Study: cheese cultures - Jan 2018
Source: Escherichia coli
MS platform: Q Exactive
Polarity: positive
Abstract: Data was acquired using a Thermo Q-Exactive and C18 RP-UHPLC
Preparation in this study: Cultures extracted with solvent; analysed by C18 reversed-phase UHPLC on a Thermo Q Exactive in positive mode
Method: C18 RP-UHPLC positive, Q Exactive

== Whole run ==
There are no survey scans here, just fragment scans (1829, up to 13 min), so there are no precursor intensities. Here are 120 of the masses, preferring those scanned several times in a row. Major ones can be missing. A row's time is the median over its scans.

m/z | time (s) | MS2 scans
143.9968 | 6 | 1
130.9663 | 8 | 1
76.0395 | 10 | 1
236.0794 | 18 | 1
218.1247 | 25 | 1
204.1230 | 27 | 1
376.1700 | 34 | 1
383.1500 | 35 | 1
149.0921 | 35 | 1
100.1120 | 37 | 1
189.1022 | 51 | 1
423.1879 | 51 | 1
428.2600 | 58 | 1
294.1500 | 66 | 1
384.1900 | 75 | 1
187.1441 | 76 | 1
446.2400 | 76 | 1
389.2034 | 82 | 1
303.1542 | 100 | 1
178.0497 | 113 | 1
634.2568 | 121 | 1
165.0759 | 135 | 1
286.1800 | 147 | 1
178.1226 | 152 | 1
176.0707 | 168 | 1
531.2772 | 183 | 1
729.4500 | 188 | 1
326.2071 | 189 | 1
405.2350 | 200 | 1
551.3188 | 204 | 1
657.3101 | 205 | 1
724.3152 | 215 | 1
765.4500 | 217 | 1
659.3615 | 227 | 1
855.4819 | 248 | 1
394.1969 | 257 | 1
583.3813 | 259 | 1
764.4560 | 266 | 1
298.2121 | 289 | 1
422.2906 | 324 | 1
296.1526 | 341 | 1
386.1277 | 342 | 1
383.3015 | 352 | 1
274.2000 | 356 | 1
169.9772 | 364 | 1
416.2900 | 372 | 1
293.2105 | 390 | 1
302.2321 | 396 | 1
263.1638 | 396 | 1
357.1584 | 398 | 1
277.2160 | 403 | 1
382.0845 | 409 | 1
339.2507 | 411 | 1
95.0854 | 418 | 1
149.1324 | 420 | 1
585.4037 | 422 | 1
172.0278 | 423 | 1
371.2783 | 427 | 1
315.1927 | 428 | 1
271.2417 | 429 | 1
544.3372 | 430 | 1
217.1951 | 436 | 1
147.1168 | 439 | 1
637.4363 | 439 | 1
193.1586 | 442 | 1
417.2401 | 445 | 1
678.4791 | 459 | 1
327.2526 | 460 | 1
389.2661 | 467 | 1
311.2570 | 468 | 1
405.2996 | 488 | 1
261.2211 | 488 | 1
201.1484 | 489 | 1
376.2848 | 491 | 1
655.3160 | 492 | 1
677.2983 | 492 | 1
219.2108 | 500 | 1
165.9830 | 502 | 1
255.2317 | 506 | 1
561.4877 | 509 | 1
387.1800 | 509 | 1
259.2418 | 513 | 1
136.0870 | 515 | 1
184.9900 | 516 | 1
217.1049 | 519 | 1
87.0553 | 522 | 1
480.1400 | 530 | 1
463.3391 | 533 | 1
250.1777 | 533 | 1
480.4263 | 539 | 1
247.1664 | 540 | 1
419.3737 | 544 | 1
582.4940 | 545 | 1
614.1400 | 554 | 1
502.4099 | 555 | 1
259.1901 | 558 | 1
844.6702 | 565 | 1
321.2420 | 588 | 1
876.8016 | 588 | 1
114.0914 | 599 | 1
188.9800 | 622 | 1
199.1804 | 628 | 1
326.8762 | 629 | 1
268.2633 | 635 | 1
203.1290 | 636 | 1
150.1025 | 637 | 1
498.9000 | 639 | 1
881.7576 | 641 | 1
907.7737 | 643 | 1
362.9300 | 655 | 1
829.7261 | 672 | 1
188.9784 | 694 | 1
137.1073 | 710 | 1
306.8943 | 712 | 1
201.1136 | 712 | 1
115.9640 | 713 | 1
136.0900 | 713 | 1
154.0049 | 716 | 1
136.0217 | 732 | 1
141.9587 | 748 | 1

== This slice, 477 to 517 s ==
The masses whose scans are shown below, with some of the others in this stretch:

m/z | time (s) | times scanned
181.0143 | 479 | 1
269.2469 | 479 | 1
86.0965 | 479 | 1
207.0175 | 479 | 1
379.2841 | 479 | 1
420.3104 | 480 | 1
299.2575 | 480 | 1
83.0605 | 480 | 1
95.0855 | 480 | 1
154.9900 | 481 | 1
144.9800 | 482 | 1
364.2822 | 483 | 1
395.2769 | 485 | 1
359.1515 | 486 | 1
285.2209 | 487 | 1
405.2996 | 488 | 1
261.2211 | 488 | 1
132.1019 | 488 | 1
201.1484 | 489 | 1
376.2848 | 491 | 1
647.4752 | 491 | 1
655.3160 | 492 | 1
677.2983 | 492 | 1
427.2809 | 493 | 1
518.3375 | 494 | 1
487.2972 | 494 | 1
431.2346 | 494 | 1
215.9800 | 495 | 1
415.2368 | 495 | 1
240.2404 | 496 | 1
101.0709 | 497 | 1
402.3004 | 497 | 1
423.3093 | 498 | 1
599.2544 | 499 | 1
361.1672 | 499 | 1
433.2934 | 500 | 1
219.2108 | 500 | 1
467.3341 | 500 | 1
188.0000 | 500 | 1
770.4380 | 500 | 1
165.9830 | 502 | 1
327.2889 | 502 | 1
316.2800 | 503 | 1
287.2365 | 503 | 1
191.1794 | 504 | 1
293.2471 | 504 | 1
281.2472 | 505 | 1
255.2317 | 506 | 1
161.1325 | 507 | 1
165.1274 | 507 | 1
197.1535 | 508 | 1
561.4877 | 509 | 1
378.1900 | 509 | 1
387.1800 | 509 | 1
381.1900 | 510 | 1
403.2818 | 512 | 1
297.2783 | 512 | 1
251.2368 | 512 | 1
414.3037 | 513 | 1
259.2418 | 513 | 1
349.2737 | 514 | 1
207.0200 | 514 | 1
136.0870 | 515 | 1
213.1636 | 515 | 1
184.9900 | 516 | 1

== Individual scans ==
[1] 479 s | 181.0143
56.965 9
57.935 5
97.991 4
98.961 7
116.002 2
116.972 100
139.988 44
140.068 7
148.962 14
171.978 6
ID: Reads as inorganic or metal-containing ion. Confidence 0.80.

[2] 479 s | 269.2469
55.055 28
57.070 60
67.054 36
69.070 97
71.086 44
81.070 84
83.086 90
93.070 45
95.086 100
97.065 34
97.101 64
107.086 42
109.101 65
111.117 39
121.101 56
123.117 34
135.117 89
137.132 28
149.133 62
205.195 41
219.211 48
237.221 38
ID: The ion is C17H33O2+. Confidence 1.00. Likely class: Fatty Acyls.
Peak formulas, by exact mass:
- 55.055 = C4H7+
- 57.070 = C4H9+
- 67.054 = C5H7+
- 69.070 = C5H9+
- 71.086 = C5H11+
- 81.070 = C6H9+
- 83.086 = C6H11+
- 93.070 = C7H9+
- 95.086 = C7H11+
- 97.065 = C6H9O+
- 97.101 = C7H13+
- 107.086 = C8H11+
- 109.101 = C8H13+
- 111.117 = C8H15+
- 121.101 = C9H13+
- 123.117 = C9H15+
- 135.117 = C10H15+
- 137.132 = C10H17+
- 205.195 = C15H25+
- 219.211 = C16H27+
- 237.221 = C16H29O+ (CH4O lost)
Candidates for C17H34O3 [M+H-H2O]+, with the chance of each:
- methyl 7-hydroxyhexadecanoate, CCCCCCCCCC(O)CCCCCC(=O)OC 7%
- methyl 10-hydroxyhexadecanoate, CCCCCCC(O)CCCCCCCCC(=O)OC 7%
- methyl 8-hydroxyhexadecanoate, CCCCCCCCC(O)CCCCCCC(=O)OC 6%
- methyl 6-hydroxyhexadecanoate, CCCCCCCCCCC(O)CCCCC(=O)OC 5%
- methyl 9-hydroxyhexadecanoate, CCCCCCCC(O)CCCCCCCC(=O)OC 3%
- none of these 72%

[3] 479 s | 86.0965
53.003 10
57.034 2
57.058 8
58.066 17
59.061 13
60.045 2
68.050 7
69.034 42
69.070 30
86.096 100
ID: C5H12N+; most likely C5H11N as [M+H]+. No structure assigned.

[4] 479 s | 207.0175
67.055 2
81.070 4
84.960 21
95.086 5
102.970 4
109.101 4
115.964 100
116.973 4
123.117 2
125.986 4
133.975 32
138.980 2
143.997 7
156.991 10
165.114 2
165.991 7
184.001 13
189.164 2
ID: Reads as inorganic or metal-containing ion. Confidence 0.80.

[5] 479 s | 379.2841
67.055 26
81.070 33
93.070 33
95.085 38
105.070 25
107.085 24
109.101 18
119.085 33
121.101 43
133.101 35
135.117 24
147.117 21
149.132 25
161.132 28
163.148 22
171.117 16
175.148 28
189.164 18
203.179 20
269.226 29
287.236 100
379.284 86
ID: C23H39O4+; most likely C23H38O4 as [M+H]+. No structure assigned. Confidence 0.99. Likely class: Glycerolipids.
Peak formulas, by exact mass:
- 67.055 = C5H7+
- 81.070 = C6H9+
- 93.070 = C7H9+
- 95.085 = C7H11+
- 105.070 = C8H9+
- 107.085 = C8H11+
- 109.101 = C8H13+
- 119.085 = C9H11+
- 121.101 = C9H13+
- 133.101 = C10H13+
- 135.117 = C10H15+
- 147.117 = C11H15+
- 149.132 = C11H17+
- 161.132 = C12H17+
- 163.148 = C12H19+
- 171.117 = C13H15+
- 175.148 = C13H19+
- 189.164 = C14H21+
- 203.179 = C15H23+
- 269.226 = C20H29+
- 287.236 = C20H31O+ (C3H8O3 lost)
- 379.284 = C23H39O4+ (precursor)

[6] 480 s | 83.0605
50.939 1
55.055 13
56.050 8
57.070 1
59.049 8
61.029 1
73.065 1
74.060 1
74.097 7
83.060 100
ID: C4H7N2+; most likely C4H6N2 as [M+H]+. No structure assigned.

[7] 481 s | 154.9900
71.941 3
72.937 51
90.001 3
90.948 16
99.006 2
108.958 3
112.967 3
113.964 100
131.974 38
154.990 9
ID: Reads as inorganic or metal-containing ion. Confidence 0.80.

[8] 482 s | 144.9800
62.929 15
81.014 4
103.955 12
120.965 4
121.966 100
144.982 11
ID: Reads as inorganic or metal-containing ion. This scan alone may not settle the call. Confidence 0.78.

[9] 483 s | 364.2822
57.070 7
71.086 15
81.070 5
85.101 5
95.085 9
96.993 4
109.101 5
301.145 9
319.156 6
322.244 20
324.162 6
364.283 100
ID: The ion is C20H39NNaO3+. Confidence 0.94. Likely class: Carboxylic acids and derivatives. Another ion of the same compound would help confirm this.
Peak formulas, by exact mass:
- 57.070 = C4H9+
- 71.086 = C5H11+
- 81.070 = C6H9+
- 85.101 = C6H13+
- 95.085 = C7H11+
- 109.101 = C8H13+
- 364.283 = C20H39NNaO3+ (precursor)

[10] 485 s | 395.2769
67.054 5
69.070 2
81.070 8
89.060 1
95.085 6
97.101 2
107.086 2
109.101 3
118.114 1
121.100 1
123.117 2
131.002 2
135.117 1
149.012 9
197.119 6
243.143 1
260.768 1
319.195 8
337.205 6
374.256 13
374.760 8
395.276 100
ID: Small ions: 135.117 C10H15+, 123.117 C9H15+, 109.101 C8H13+, 107.086 C8H11+, 97.101 C7H13+, 95.085 C7H11+, 89.060 C4H9O2+, 81.070 C6H9+, 69.070 C5H9+, 67.054 C5H7+. No formula scored well. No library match.

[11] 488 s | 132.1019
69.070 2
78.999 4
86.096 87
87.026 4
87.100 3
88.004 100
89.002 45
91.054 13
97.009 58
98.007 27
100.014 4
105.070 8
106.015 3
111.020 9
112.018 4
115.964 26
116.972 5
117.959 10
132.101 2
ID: C6H14NO2+; most likely C6H13NO2 as [M+H]+. No structure assigned. Some main peaks are unassigned, so the spectrum may be mixed.

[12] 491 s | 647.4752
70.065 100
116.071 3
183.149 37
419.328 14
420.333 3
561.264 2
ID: Tentative formulas, best first: C34H68N2O7P+ 0.63. If right, neutral C34H67N2O7P, [M+H]+. Under C34H68N2O7P+: peaks explained: 419.328 C23H48O4P+, 183.149 C10H19N2O+, 70.065 C4H8N+. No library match.

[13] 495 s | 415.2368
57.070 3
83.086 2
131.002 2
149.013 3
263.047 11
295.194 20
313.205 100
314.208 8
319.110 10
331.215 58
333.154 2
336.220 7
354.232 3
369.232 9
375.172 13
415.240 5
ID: Tentative formulas, best first: C19H35N4O4S+ 0.37. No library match.

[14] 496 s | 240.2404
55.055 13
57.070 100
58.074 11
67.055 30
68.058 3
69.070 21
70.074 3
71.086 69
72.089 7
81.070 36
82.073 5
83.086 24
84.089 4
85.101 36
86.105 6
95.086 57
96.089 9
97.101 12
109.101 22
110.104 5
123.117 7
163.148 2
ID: C16H31O+; most likely C16H32O2 as [M+H-H2O]+. No structure assigned. Confidence 0.92. Likely class: Fatty Acyls. What was isolated is the M+1 isotope of that ion.

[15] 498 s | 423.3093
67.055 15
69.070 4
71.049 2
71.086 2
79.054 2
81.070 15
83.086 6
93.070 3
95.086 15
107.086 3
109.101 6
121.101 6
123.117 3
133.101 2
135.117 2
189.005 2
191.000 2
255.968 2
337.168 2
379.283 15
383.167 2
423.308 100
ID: Tentative formulas, best first: C25H43O5+ 0.61. Under C25H43O5+: fragments: 379.283 C23H39O4+, 135.117 C10H15+, 133.101 C10H13+, 123.117 C9H15+, 121.101 C9H13+, 109.101 C8H13+, 107.086 C8H11+, 95.086 C7H11+, 93.070 C7H9+, 83.086 C6H11+, 81.070 C6H9+, 79.054 C6H7+, 71.086 C5H11+, 71.049 C4H7O+, 69.070 C5H9+, 67.055 C5H7+. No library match.

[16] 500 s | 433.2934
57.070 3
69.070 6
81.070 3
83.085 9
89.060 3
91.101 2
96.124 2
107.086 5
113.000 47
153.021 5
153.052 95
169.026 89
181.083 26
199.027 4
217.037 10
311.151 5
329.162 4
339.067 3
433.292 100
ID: Tentative composition C24H42NaO5+. This scan alone may not settle the call. Confidence 0.69.
Peak formulas, by exact mass:
- 69.070 = C5H9+
- 83.085 = C6H11+
- 107.086 = C8H11+
- 153.052 = C6H10NaO3+
- 181.083 = C8H14NaO3+
- 433.292 = C24H42NaO5+ (precursor)

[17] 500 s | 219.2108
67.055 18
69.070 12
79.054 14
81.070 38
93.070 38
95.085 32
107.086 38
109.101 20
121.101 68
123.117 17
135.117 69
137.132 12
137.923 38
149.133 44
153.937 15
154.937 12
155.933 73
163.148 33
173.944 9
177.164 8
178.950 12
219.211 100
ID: The ion is C16H27+. Confidence 0.99.
Peak formulas, by exact mass:
- 67.055 = C5H7+
- 69.070 = C5H9+
- 79.054 = C6H7+
- 81.070 = C6H9+
- 93.070 = C7H9+
- 95.085 = C7H11+
- 107.086 = C8H11+
- 109.101 = C8H13+
- 121.101 = C9H13+ (C7H14 lost)
- 123.117 = C9H15+ (C7H12 lost)
- 135.117 = C10H15+ (C6H12 lost)
- 137.132 = C10H17+ (C6H10 lost)
- 149.133 = C11H17+ (C5H10 lost)
- 163.148 = C12H19+ (C4H8 lost)
- 177.164 = C13H21+ (C3H6 lost)
- 219.211 = C16H27+ (precursor)

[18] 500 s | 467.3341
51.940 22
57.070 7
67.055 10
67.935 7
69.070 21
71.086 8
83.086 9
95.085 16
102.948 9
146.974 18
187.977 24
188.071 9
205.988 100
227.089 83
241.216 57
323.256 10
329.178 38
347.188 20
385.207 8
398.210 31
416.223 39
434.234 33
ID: Small ions: 95.085 C7H11+, 83.086 C6H11+, 71.086 C5H11+, 69.070 C5H9+, 67.055 C5H7+, 57.070 C4H9+. No formula scored well. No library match.

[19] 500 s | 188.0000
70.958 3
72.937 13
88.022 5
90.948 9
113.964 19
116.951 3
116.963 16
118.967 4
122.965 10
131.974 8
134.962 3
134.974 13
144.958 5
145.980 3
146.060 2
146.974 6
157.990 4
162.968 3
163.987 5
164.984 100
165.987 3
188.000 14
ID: Reads as inorganic or metal-containing ion. Confidence 0.80.

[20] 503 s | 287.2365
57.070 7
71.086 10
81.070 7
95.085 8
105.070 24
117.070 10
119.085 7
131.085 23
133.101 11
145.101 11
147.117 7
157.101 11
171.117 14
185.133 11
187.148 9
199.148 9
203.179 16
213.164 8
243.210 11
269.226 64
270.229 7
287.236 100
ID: C20H31O+; most likely C20H32O2 as [M+H-H2O]+. No structure assigned. Confidence 0.86.
Peak formulas, by exact mass:
- 57.070 = C4H9+
- 71.086 = C5H11+
- 81.070 = C6H9+
- 95.085 = C7H11+
- 105.070 = C8H9+
- 117.070 = C9H9+
- 119.085 = C9H11+
- 131.085 = C10H11+
- 133.101 = C10H13+
- 145.101 = C11H13+
- 147.117 = C11H15+
- 157.101 = C12H13+
- 171.117 = C13H15+
- 185.133 = C14H17+
- 187.148 = C14H19+
- 199.148 = C15H19+ (C5H12O lost)
- 203.179 = C15H23+ (C5H8O lost)
- 213.164 = C16H21+ (C4H10O lost)
- 243.210 = C18H27+ (C2H4O lost)
- 269.226 = C20H29+ (H2O lost)
- 287.236 = C20H31O+ (precursor)

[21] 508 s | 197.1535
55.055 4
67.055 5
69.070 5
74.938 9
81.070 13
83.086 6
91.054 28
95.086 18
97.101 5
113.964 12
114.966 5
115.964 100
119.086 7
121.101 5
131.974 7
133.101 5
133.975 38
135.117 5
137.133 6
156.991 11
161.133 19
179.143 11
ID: The ion is C12H21O2+. Some main peaks are unassigned, so the spectrum may be mixed.

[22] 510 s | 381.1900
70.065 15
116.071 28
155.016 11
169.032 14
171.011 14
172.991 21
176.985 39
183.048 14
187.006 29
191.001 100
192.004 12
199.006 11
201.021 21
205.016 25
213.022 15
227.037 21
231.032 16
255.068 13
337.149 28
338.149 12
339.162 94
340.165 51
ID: Small ions: 116.071 C5H10NO2+, 70.065 C4H8N+. No formula scored well. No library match.

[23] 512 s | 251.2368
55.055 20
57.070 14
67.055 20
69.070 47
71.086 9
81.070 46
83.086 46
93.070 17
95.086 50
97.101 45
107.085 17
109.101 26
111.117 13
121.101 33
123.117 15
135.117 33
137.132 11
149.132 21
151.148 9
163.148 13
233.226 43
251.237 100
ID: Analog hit: FA 18:1 | [M+H-H2O]+ | delta -14.0157 | -CH2. (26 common, 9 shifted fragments) That gives C17H31O+.
Peak formulas, by exact mass:
- 55.055 = C4H7+
- 57.070 = C4H9+
- 67.055 = C5H7+
- 69.070 = C5H9+
- 71.086 = C5H11+
- 81.070 = C6H9+
- 83.086 = C6H11+
- 93.070 = C7H9+
- 95.086 = C7H11+
- 97.101 = C7H13+
- 107.085 = C8H11+
- 109.101 = C8H13+
- 111.117 = C8H15+
- 121.101 = C9H13+
- 123.117 = C9H15+
- 135.117 = C10H15+
- 137.132 = C10H17+
- 149.132 = C11H17+
- 151.148 = C11H19+
- 163.148 = C12H19+ (C5H12O lost)
- 233.226 = C17H29+ (H2O lost)
- 251.237 = C17H31O+ (precursor)

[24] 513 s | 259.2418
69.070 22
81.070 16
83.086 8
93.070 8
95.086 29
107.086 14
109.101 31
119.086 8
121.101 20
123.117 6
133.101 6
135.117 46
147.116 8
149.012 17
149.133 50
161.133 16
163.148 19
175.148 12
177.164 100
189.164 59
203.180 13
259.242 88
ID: The ion is C19H31+. Confidence 1.00.
Peak formulas, by exact mass:
- 69.070 = C5H9+
- 81.070 = C6H9+
- 83.086 = C6H11+
- 93.070 = C7H9+
- 95.086 = C7H11+
- 107.086 = C8H11+
- 109.101 = C8H13+
- 119.086 = C9H11+
- 121.101 = C9H13+
- 123.117 = C9H15+
- 133.101 = C10H13+
- 135.117 = C10H15+
- 147.116 = C11H15+
- 149.133 = C11H17+
- 161.133 = C12H17+ (C7H14 lost)
- 163.148 = C12H19+ (C7H12 lost)
- 175.148 = C13H19+ (C6H12 lost)
- 177.164 = C13H21+ (C6H10 lost)
- 189.164 = C14H21+ (C5H10 lost)
- 203.180 = C15H23+ (C4H8 lost)
- 259.242 = C19H31+ (precursor)

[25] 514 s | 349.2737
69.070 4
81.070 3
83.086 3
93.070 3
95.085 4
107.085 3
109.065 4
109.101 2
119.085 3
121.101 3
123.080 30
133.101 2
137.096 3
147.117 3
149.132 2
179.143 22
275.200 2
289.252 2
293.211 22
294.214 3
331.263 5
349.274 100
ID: C22H37O3+; most likely C22H36O3 as [M+H]+. No structure assigned. Confidence 0.82.
Peak formulas, by exact mass:
- 69.070 = C5H9+
- 81.070 = C6H9+
- 83.086 = C6H11+
- 93.070 = C7H9+
- 95.085 = C7H11+
- 107.085 = C8H11+
- 109.065 = C7H9O+
- 109.101 = C8H13+
- 119.085 = C9H11+
- 121.101 = C9H13+
- 123.080 = C8H11O+
- 133.101 = C10H13+
- 137.096 = C9H13O+
- 147.117 = C11H15+
- 149.132 = C11H17+
- 179.143 = C12H19O+
- 275.200 = C18H27O2+ (C4H10O lost)
- 289.252 = C20H33O+ (C2H4O2 lost)
- 293.211 = C18H29O3+ (C4H8 lost)
- 331.263 = C22H35O2+ (H2O lost)
- 349.274 = C22H37O3+ (precursor)

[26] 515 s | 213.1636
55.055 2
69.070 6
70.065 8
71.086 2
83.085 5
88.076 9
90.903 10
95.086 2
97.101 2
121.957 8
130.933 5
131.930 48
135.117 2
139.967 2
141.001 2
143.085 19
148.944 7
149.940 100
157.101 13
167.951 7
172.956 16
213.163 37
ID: Tentative composition C16H21+. The call may need more than this one scan. Some main peaks are unassigned, so the spectrum may be mixed.

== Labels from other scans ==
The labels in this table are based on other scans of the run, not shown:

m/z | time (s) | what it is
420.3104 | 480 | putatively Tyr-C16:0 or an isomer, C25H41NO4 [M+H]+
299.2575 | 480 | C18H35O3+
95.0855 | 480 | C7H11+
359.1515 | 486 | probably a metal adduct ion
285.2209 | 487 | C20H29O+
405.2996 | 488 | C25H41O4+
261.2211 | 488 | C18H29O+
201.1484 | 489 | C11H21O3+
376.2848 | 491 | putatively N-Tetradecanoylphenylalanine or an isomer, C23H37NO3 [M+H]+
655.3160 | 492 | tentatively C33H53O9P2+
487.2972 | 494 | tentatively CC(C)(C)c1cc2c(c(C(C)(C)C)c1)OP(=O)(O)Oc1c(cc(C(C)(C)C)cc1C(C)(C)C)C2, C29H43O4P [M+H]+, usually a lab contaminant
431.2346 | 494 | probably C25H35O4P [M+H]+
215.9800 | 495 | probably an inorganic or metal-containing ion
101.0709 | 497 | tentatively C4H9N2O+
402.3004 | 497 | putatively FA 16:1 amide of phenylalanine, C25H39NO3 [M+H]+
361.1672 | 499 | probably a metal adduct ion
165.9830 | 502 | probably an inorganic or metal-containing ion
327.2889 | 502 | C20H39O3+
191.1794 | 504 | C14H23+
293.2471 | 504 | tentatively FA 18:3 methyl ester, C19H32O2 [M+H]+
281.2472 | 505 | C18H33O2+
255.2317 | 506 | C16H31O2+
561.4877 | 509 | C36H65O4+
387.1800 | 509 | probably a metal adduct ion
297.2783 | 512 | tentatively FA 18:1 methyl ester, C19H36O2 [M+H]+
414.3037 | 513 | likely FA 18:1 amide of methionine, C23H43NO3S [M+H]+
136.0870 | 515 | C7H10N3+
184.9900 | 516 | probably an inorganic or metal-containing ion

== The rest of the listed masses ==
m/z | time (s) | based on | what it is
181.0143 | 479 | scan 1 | probably an inorganic or metal-containing ion
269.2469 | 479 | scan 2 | C17H33O2+
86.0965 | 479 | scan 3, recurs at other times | probably C5H11N [M+H]+ (perhaps background, or a peak's tail)
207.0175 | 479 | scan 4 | probably an inorganic or metal-containing ion
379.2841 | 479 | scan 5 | probably C23H38O4 [M+H]+
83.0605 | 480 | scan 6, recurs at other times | probably C4H6N2 [M+H]+ (perhaps background, or a peak's tail)
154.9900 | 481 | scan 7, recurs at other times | probably an inorganic or metal-containing ion (perhaps background, or a peak's tail)
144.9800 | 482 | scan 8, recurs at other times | probably an inorganic or metal-containing ion (perhaps background, or a peak's tail)
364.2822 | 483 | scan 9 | probably C20H39NNaO3+
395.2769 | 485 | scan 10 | unknown
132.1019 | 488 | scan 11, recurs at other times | probably C6H13NO2 [M+H]+ (the spectrum may be mixed) (perhaps background, or a peak's tail)
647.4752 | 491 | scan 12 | unknown
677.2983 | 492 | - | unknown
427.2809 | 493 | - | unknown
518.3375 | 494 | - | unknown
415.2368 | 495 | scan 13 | unknown
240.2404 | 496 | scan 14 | perhaps an isotope peak of C16H31O+
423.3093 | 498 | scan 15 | unknown
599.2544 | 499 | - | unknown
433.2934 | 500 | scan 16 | tentatively C24H42NaO5+
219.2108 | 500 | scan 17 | C16H27+
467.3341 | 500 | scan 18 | unknown
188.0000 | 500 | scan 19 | probably an inorganic or metal-containing ion
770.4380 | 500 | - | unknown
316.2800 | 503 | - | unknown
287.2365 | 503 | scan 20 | probably C20H32O2 [M+H-H2O]+
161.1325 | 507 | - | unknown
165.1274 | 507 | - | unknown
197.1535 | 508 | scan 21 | probably C12H21O2+ (the spectrum may be mixed)
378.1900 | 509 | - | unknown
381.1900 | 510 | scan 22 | unknown
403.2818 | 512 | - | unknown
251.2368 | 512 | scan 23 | C17H31O+
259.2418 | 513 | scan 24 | C19H31+
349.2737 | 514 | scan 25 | probably C22H36O3 [M+H]+
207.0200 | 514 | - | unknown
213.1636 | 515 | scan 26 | tentatively C16H21+ (the spectrum may be mixed)